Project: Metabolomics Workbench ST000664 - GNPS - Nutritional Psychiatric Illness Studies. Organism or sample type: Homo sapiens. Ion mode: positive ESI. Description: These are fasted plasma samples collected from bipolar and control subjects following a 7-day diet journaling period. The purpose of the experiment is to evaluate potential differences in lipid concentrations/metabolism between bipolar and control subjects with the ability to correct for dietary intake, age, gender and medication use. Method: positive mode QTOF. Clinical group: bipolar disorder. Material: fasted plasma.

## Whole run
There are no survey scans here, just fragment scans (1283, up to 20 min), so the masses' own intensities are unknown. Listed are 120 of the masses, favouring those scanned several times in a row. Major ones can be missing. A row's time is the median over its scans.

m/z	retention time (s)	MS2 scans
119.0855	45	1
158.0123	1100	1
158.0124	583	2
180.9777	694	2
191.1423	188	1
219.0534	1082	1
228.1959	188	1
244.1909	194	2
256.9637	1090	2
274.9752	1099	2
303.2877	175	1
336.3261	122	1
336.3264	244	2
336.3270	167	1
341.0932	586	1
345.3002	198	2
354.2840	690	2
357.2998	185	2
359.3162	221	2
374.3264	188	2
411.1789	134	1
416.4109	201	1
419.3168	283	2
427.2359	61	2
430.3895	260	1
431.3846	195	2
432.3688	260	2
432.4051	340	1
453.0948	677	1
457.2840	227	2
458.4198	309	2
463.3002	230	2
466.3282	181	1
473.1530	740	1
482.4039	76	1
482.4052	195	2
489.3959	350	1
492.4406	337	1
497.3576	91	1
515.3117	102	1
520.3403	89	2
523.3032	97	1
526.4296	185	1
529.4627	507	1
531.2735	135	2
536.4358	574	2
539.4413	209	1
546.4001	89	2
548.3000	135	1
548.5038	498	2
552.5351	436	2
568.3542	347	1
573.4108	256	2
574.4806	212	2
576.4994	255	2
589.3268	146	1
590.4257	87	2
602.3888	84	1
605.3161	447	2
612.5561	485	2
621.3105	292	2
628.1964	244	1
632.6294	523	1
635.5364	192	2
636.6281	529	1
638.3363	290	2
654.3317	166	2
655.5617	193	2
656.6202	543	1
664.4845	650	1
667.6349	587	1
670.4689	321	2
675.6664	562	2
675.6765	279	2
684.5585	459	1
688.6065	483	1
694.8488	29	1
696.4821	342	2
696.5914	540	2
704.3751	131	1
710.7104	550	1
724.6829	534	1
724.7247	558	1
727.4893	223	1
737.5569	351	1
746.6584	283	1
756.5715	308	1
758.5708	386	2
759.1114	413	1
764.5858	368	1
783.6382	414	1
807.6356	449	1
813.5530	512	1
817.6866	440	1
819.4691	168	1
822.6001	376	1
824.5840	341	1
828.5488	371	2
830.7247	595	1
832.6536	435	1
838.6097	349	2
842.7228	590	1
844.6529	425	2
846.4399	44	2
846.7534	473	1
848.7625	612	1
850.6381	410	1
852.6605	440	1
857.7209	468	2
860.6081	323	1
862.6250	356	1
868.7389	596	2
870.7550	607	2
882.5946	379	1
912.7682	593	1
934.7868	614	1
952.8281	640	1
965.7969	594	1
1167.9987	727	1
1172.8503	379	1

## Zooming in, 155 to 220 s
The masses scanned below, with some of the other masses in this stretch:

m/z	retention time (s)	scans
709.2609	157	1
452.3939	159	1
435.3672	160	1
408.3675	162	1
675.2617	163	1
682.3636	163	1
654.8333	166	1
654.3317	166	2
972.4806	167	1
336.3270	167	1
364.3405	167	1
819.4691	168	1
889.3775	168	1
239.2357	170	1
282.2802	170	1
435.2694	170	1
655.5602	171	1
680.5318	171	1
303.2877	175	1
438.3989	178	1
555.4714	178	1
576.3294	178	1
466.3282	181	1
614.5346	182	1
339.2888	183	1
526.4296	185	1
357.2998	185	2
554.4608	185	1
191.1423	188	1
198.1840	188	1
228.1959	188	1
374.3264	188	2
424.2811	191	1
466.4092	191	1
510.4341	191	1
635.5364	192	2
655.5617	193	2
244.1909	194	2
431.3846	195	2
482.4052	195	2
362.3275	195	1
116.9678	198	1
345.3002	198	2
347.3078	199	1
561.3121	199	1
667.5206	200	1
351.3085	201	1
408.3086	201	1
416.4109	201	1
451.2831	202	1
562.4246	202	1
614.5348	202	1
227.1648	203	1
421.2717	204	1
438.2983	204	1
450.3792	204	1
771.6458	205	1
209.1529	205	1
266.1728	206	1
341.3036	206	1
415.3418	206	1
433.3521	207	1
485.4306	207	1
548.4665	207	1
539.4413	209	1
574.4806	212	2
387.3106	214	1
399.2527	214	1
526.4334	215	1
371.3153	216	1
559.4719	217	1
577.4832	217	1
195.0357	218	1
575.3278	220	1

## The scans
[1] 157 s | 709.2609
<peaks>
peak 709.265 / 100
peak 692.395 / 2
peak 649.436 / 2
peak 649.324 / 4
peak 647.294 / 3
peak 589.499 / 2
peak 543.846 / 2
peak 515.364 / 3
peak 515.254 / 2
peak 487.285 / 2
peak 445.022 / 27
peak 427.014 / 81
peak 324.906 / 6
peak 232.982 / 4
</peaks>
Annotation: Unassigned.

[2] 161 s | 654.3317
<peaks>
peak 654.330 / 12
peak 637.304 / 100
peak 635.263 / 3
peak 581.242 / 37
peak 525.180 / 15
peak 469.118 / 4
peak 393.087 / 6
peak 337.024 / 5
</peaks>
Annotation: [M+NH4]+ of C33H50O8P2; best candidate, uncertain: CC(C)(C)c1ccc(OP2(=O)OCC3(CO2)COP(=O)(Oc2ccc(C(C)(C)C)cc2C(C)(C)C)OC3)c(C(C)(C)C)c1.
Annotated peaks:
654.330: precursor
637.304: C33H51O8P2+ (loss of NH3)
581.242: C29H43O8P2+ (loss of C4H11N)
525.180: C25H35O8P2+
469.118: C21H27O8P2+
393.087: C15H23O8P2+
Structure candidates for C33H50O8P2 [M+NH4]+, most likely first:
CC(C)(C)c1ccc(OP2(=O)OCC3(CO2)COP(=O)(Oc2ccc(C(C)(C)C)cc2C(C)(C)C)OC3)c(C(C)(C)C)c1, p=0.63
none of these, p=0.37

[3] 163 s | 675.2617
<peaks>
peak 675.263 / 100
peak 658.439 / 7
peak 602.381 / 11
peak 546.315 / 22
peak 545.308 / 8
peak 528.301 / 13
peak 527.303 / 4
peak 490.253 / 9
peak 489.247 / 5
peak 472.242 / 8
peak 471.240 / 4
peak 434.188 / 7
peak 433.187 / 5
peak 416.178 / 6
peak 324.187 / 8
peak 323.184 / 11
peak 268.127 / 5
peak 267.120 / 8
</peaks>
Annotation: Comes out with scan 2, and the two masses fit one molecule, C33H50O8P2, as [M+NH4]+ there and [M+K]+ here. That would make the ion C33H50KO8P2+.

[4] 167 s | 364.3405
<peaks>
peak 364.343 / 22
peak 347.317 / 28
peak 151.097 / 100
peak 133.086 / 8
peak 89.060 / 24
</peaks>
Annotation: [M+NH4]+ of C20H42O4; a weak lead is 2-[2-(2-tetradecoxyethoxy)ethoxy]ethanol, CCCCCCCCCCCCCCOCCOCCOCCO or something close to it. Class: Organooxygen compounds.
Annotated peaks:
364.343: precursor
347.317: C20H43O4+ (loss of NH3)
151.097: C6H15O4+

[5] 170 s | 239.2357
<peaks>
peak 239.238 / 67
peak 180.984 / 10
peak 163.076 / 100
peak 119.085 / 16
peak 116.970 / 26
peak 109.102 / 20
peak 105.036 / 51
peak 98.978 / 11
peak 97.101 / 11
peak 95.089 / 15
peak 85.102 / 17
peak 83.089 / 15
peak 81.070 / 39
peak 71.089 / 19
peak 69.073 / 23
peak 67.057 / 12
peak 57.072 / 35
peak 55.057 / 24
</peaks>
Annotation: Composition C16H31O+; not identified further. This scan alone may not settle the call. Much of the strong signal is not assigned to this ion.

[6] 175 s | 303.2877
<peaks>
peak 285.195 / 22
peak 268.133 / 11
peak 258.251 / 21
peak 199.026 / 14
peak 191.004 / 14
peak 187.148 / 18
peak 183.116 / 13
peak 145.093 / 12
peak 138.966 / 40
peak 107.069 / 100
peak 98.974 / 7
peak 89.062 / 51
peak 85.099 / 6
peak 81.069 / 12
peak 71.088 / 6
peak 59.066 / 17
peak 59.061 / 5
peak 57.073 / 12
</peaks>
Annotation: Fragments with one fitting formula: 107.069 C4H11O3+, 59.061 C2H7N2+.

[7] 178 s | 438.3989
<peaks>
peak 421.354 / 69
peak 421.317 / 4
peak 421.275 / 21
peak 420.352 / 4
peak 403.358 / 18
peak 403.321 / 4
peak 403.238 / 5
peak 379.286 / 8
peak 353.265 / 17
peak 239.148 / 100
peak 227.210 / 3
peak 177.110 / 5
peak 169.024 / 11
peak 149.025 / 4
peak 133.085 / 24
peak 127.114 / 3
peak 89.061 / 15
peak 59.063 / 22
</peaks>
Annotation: Fragments with one fitting formula: 169.024 C6H5N2O4+, 89.061 C4H9O2+.

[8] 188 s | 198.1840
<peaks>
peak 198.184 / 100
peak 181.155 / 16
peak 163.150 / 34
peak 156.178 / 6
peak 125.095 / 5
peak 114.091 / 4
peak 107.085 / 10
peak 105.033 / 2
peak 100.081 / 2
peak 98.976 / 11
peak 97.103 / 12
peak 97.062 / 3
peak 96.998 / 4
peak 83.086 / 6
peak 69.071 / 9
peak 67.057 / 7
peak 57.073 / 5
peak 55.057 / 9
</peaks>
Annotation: Fragments with one fitting formula: 83.086 C6H11+.

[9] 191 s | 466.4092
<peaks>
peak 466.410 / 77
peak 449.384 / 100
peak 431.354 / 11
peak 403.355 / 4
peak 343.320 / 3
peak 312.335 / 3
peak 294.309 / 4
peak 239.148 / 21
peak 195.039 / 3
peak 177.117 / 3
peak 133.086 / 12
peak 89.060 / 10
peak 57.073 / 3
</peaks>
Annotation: [M+NH4]+ of C25H52O6; a weak lead is CCCCCCCCCCCCCCCOCCOCCOCCOCCOCCO or something close to it.
Annotated peaks:
466.410: precursor
449.384: C25H53O6+ (loss of NH3)
239.148: C10H23O6+

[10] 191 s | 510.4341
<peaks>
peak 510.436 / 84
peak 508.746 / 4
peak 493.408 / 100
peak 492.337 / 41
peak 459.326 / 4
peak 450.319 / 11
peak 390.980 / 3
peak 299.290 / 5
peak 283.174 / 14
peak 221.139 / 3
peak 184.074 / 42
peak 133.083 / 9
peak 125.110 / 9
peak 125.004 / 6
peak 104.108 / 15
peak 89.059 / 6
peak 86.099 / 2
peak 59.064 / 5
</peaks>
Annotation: Losses from the precursor: NH3 to 493.408. Fragments with one fitting formula: 104.108 C5H14NO+, 89.059 C4H9O2+.

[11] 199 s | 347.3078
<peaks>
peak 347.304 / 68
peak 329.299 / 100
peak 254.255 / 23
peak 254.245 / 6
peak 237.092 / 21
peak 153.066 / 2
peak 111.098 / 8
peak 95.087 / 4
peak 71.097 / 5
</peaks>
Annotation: Losses from the precursor: H2O to 329.299. Candidate ion formulas, none certain: C22H39N2O+ 0.57; C20H44O2P+ 0.09. Top candidate: [M+H]+ of C22H38N2O.

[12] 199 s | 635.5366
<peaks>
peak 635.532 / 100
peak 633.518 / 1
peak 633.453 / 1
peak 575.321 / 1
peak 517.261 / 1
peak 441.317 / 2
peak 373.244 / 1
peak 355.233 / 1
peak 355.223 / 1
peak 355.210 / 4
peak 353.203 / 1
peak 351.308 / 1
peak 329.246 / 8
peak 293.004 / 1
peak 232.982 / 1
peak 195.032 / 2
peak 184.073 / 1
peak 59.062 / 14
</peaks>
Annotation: Best ion formula, uncertain: C38H71N2O5+. This ion alone may not settle the call.

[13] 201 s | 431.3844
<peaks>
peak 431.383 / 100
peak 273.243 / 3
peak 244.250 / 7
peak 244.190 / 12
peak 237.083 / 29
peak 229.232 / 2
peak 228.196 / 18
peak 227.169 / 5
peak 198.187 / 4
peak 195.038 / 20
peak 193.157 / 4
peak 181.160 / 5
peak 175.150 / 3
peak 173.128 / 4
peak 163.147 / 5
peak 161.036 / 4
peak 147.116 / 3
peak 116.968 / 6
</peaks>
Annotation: No confident match or formula.

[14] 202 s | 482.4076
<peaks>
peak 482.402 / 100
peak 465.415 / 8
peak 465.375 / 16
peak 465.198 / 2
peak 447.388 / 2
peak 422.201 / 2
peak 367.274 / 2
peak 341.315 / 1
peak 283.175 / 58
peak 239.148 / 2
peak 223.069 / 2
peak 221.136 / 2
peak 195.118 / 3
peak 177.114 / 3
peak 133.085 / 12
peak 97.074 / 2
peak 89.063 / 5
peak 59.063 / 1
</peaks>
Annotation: C25H56NO7+; most likely C25H52O7 as [M+NH4]+. No structure assigned. This scan alone may not settle the call.
Annotated peaks:
482.402: precursor
283.175: C12H27O7+
Structure candidates for C25H52O7 [M+NH4]+, most likely first:
CCCCCCCCCCCCCOCCOCCOCCOCCOCCOCCO, p=0.21
CCCCCCCCCCCC(C)OCCOCCOCCOCCOCCOCCO (in silico), p=0.07
none of these, p=0.72

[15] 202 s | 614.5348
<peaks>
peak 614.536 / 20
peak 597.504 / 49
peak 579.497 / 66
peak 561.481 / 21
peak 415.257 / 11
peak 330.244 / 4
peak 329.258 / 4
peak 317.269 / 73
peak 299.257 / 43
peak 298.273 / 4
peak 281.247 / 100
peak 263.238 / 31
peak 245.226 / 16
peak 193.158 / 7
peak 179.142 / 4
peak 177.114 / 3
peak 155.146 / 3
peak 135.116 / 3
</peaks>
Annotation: C36H72NO6+; most likely C36H68O6 as [M+NH4]+. No structure assigned.
Annotated peaks:
614.536: precursor
579.497: C36H67O5+ (loss of H2O + NH3)
330.244: C21H32NO2+
317.269: C18H37O4+
299.257: C18H35O3+
281.247: C18H33O2+
263.238: C18H31O+
245.226: C18H29+
193.158: C13H21O+

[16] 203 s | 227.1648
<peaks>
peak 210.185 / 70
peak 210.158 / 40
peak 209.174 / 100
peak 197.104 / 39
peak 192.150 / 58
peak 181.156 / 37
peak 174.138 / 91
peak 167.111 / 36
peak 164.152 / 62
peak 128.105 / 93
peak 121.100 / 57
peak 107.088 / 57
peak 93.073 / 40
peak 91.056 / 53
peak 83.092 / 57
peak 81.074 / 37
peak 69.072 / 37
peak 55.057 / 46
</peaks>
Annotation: Best ion formula, uncertain: C13H23O3+. This scan alone may not settle the call. Much of the strong signal is not assigned to this ion.

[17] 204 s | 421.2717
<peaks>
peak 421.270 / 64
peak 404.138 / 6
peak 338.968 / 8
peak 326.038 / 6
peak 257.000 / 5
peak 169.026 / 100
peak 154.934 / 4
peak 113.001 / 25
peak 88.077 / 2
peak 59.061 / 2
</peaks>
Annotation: Candidate ion formulas, none certain: C21H42O6P+ 0.23.

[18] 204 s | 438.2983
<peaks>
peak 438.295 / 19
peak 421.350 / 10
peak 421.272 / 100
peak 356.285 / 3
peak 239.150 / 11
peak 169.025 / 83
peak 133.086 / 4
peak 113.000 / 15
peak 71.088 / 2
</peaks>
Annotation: Best ion formula, uncertain: C21H45NO6P+. This spectrum alone may not be enough to confirm it.
Annotated peaks:
438.295: precursor
421.272: C21H42O6P+ (loss of NH3)
169.025: C4H10O5P+
113.000: CH6O4P+

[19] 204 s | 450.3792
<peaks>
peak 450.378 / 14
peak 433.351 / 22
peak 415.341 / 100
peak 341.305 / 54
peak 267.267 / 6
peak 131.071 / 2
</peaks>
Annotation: [M+NH4]+ of C24H48O6; a weak lead is 3-(2,3-Dihydroxypropoxy)-2-hydroxypropyl stearate, CCCCCCCCCCCCCCCCCC(=O)OCC(O)COCC(O)CO or something close to it. Class: Glycerolipids.
Annotated peaks:
450.378: precursor
433.351: C24H49O6+ (loss of NH3)
415.341: C24H47O5+ (loss of H2O + NH3)
341.305: C21H41O3+

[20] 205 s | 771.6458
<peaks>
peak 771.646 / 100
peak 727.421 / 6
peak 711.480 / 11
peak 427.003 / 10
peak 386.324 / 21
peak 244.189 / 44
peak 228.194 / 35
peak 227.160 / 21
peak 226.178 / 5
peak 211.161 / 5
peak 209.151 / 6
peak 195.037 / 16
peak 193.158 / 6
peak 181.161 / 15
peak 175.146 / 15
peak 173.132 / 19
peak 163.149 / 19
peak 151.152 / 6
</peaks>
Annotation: Fragments with one fitting formula: 163.149 C12H19+.

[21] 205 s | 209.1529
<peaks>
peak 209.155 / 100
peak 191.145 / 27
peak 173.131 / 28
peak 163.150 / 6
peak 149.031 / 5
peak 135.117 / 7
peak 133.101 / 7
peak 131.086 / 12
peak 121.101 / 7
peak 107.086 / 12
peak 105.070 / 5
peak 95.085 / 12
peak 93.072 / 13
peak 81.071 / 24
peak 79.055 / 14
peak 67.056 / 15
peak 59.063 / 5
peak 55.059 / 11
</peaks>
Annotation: C13H21O2+; most likely C13H20O2 as [M+H]+. No structure assigned.
Annotated peaks:
209.155: precursor
191.145: C13H19O+ (loss of H2O)
163.150: C12H19+ (loss of CH2O2)
135.117: C10H15+ (loss of C3H6O2)
133.101: C10H13+ (loss of C3H8O2)
131.086: C10H11+
121.101: C9H13+ (loss of C4H8O2)
107.086: C8H11+
105.070: C8H9+
95.085: C7H11+
81.071: C6H9+
79.055: C6H7+
67.056: C5H7+

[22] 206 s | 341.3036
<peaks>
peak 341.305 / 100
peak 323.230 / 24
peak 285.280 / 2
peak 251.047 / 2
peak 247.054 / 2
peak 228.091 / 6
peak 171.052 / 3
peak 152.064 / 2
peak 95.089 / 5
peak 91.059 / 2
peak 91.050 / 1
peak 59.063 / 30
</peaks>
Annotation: Best ion formula, uncertain: C21H41O3+. This spectrum alone may not be enough to confirm it.

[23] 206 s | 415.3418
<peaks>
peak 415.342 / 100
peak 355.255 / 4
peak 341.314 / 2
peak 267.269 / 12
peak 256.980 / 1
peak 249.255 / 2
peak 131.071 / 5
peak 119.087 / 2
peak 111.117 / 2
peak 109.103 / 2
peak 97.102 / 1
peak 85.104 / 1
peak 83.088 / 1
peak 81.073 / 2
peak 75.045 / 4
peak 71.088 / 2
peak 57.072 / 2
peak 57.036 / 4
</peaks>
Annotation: C24H47O5+; most likely C24H46O5 as [M+H]+. No structure assigned. This scan alone may not settle the call.
Annotated peaks:
415.342: precursor
267.269: C18H35O+
131.071: C6H11O3+
119.087: C9H11+
111.117: C8H15+
109.103: C8H13+
97.102: C7H13+
75.045: C3H7O2+

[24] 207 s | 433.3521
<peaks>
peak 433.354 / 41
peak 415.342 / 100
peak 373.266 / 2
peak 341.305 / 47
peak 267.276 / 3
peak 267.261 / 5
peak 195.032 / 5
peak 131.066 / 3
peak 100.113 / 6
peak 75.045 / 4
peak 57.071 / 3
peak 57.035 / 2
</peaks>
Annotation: Elutes with scan 19, and the two masses fit one molecule, C24H48O6, as [M+NH4]+ there and [M+H]+ here. [M+H]+ of C24H48O6; a weak lead is 3-(2,3-Dihydroxypropoxy)-2-hydroxypropyl stearate, CCCCCCCCCCCCCCCCCC(=O)OCC(O)COCC(O)CO or something close to it.
Annotated peaks:
433.354: precursor
415.342: C24H47O5+ (loss of H2O)
341.305: C21H41O3+ (loss of C3H8O3)

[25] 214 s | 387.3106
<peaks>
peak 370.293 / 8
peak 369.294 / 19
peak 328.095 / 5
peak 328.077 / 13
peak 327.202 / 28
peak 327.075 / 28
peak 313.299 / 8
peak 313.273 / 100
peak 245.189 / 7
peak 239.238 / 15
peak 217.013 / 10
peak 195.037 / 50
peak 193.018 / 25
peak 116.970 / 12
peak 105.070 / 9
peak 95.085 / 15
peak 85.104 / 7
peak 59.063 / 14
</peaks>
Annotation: Best ion formula, uncertain: C22H43O5+.

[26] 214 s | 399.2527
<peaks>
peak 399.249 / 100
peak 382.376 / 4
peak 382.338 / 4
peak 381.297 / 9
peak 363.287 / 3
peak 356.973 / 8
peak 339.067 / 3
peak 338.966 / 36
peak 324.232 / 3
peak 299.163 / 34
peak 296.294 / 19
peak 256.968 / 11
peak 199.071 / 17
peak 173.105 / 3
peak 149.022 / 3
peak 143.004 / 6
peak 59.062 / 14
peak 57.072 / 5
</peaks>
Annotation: Best ion formula, uncertain: C18H40O7P+.

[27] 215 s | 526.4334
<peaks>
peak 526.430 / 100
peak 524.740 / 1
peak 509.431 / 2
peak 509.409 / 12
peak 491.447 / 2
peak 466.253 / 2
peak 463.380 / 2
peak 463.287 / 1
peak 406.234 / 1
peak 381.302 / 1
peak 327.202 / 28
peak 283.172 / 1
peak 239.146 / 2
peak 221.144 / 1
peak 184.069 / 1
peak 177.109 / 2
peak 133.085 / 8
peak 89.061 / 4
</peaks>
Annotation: C27H60NO8+; most likely C27H56O8 as [M+NH4]+. No structure assigned. This scan alone may not settle the call.
Annotated peaks:
526.430: precursor
509.409: C27H57O8+ (loss of NH3)
327.202: C14H31O8+
Structure candidates for C27H56O8 [M+NH4]+, most likely first:
CCCCCCCCCCCCCOCCOCCOCCOCCOCCOCCOCCO, p=0.14
CCCCCCCCCCCC(C)OCCOCCOCCOCCOCCOCCOCCO (in silico), p=0.05
CC(C)CCCCCCCCCCOCCOCCOCCOCCOCCOCCOCCO, p=0.03
none of these, p=0.78

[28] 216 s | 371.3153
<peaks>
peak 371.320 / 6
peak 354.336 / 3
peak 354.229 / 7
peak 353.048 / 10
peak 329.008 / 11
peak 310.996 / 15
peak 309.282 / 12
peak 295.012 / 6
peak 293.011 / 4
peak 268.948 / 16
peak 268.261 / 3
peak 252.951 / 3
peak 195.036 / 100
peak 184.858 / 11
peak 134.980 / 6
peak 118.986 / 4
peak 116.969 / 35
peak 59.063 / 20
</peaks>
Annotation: Best ion formula, uncertain: C22H43O4+. This spectrum alone may not be enough to confirm it. Much of the strong signal is not assigned to this ion.

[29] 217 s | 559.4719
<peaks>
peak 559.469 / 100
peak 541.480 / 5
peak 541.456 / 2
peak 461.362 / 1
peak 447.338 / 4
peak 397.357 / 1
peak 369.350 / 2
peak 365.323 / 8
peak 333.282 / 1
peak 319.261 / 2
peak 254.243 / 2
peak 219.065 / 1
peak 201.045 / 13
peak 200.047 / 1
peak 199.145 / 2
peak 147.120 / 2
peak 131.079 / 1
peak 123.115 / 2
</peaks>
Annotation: Best ion formula, uncertain: C36H63O4+. This ion alone may not settle the call.

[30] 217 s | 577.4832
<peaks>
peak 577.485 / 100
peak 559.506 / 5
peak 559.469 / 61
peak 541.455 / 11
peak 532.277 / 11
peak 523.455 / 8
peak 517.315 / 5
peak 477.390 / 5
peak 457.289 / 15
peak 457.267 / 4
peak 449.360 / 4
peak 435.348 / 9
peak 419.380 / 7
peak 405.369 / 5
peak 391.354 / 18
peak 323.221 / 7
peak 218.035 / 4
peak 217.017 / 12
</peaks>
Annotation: Best ion formula, uncertain: C36H65O5+. This scan alone may not settle the call.

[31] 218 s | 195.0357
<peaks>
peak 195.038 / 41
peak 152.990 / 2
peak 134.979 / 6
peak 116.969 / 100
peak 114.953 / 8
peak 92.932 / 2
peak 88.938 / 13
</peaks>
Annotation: Likely inorganic or metal-containing ion.

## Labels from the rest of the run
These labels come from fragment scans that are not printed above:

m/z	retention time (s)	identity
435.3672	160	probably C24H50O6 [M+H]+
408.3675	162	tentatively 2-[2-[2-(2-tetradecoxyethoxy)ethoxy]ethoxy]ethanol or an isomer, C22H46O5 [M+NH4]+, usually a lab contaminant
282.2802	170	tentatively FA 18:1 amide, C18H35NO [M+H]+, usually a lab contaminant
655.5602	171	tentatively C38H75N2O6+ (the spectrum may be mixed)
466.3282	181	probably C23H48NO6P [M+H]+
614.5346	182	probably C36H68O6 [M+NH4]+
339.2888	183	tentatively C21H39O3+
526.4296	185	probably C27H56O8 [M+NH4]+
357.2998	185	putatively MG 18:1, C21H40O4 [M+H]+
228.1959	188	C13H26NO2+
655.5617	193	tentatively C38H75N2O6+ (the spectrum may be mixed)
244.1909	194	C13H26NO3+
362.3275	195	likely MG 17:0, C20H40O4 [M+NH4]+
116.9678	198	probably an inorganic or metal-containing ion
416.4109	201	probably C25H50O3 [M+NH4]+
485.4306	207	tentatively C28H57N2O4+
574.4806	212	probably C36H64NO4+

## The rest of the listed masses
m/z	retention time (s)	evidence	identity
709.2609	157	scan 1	unknown
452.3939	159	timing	probably [M+NH4]+ of the molecule that gives 435.3672 (C24H50O6)
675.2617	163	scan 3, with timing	probably [M+K]+ of the molecule that gives 654.3317 (C33H50O8P2), usually a lab contaminant
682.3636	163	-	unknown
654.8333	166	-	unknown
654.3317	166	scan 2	tentatively CC(C)(C)c1ccc(OP2(=O)OCC3(CO2)COP(=O)(Oc2ccc(C(C)(C)C)cc2C(C)(C)C)OC3)c(C(C)(C)C)c1, C33H50O8P2 [M+NH4]+, usually a lab contaminant
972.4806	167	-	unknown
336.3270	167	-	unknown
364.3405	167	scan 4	tentatively 2-[2-(2-tetradecoxyethoxy)ethoxy]ethanol or an isomer, C20H42O4 [M+NH4]+, usually a lab contaminant
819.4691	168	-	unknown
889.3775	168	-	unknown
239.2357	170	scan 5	probably C16H31O+ (the spectrum may be mixed)
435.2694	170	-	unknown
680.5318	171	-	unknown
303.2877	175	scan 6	unknown
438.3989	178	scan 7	unknown
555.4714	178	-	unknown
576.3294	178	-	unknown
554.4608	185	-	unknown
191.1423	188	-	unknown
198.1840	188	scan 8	unknown
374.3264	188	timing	probably [M+NH4]+ of the molecule that gives 357.2998 (putatively MG 18:1)
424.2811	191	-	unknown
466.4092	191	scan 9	tentatively CCCCCCCCCCCCCCCOCCOCCOCCOCCOCCO or an isomer, C25H52O6 [M+NH4]+, usually a lab contaminant
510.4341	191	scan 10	unknown
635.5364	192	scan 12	tentatively C38H71N2O5+
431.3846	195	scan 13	unknown
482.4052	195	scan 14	probably C25H52O7 [M+NH4]+
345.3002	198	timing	probably [M+H]+ of the molecule that gives 362.3275 (likely MG 17:0)
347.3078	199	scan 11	unknown
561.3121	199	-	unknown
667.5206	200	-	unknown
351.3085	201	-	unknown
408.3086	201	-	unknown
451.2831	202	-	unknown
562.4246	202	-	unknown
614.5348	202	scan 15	probably C36H68O6 [M+NH4]+
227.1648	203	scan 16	tentatively C13H23O3+ (the spectrum may be mixed)
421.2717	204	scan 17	unknown
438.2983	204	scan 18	tentatively C21H45NO6P+
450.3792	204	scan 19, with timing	probably [M+NH4]+ of the molecule that gives 433.3521 (C24H48O6), usually a lab contaminant
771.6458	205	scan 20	unknown
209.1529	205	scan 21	probably C13H20O2 [M+H]+
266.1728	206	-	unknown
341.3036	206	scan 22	tentatively C21H41O3+
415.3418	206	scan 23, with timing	probably [M+H-H2O]+ of the molecule that gives 433.3521 (C24H48O6), usually a lab contaminant
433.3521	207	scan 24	tentatively 3-(2,3-Dihydroxypropoxy)-2-hydroxypropyl stearate or an isomer, C24H48O6 [M+H]+, usually a lab contaminant
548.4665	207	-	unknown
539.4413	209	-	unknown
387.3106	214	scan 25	tentatively C22H43O5+
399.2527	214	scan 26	tentatively C18H40O7P+
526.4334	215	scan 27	probably C27H56O8 [M+NH4]+
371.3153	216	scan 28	tentatively C22H43O4+ (the spectrum may be mixed)
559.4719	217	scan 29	tentatively C36H63O4+
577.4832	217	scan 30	tentatively C36H65O5+
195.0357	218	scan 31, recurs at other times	probably an inorganic or metal-containing ion (perhaps background, or a peak's tail)
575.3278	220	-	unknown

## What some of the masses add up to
- At 160 s, 2 masses probably come from one molecule, C24H50O6: 435.3672 [M+H]+ and 452.3939 [M+NH4]+.
- At 166 s, 2 masses probably come from one molecule, tentatively CC(C)(C)c1ccc(OP2(=O)OCC3(CO2)COP(=O)(Oc2ccc(C(C)(C)C)cc2C(C)(C)C)OC3)c(C(C)(C)C)c1 (C33H50O8P2), usually a lab contaminant: 654.3317 [M+NH4]+ and 675.2617 [M+K]+.
- At 185 s, 2 masses probably come from one molecule, putatively MG 18:1 (C21H40O4): 357.2998 [M+H]+ and 374.3264 [M+NH4]+.
- At 195 s, 2 masses probably come from one molecule, likely MG 17:0 (C20H40O4): 362.3275 [M+NH4]+ and 345.3002 [M+H]+.
- At 207 s, 3 masses probably come from one molecule, tentatively 3-(2,3-Dihydroxypropoxy)-2-hydroxypropyl stearate or an isomer (C24H48O6), usually a lab contaminant: 433.3521 [M+H]+, 450.3792 [M+NH4]+ and 415.3418 [M+H-H2O]+.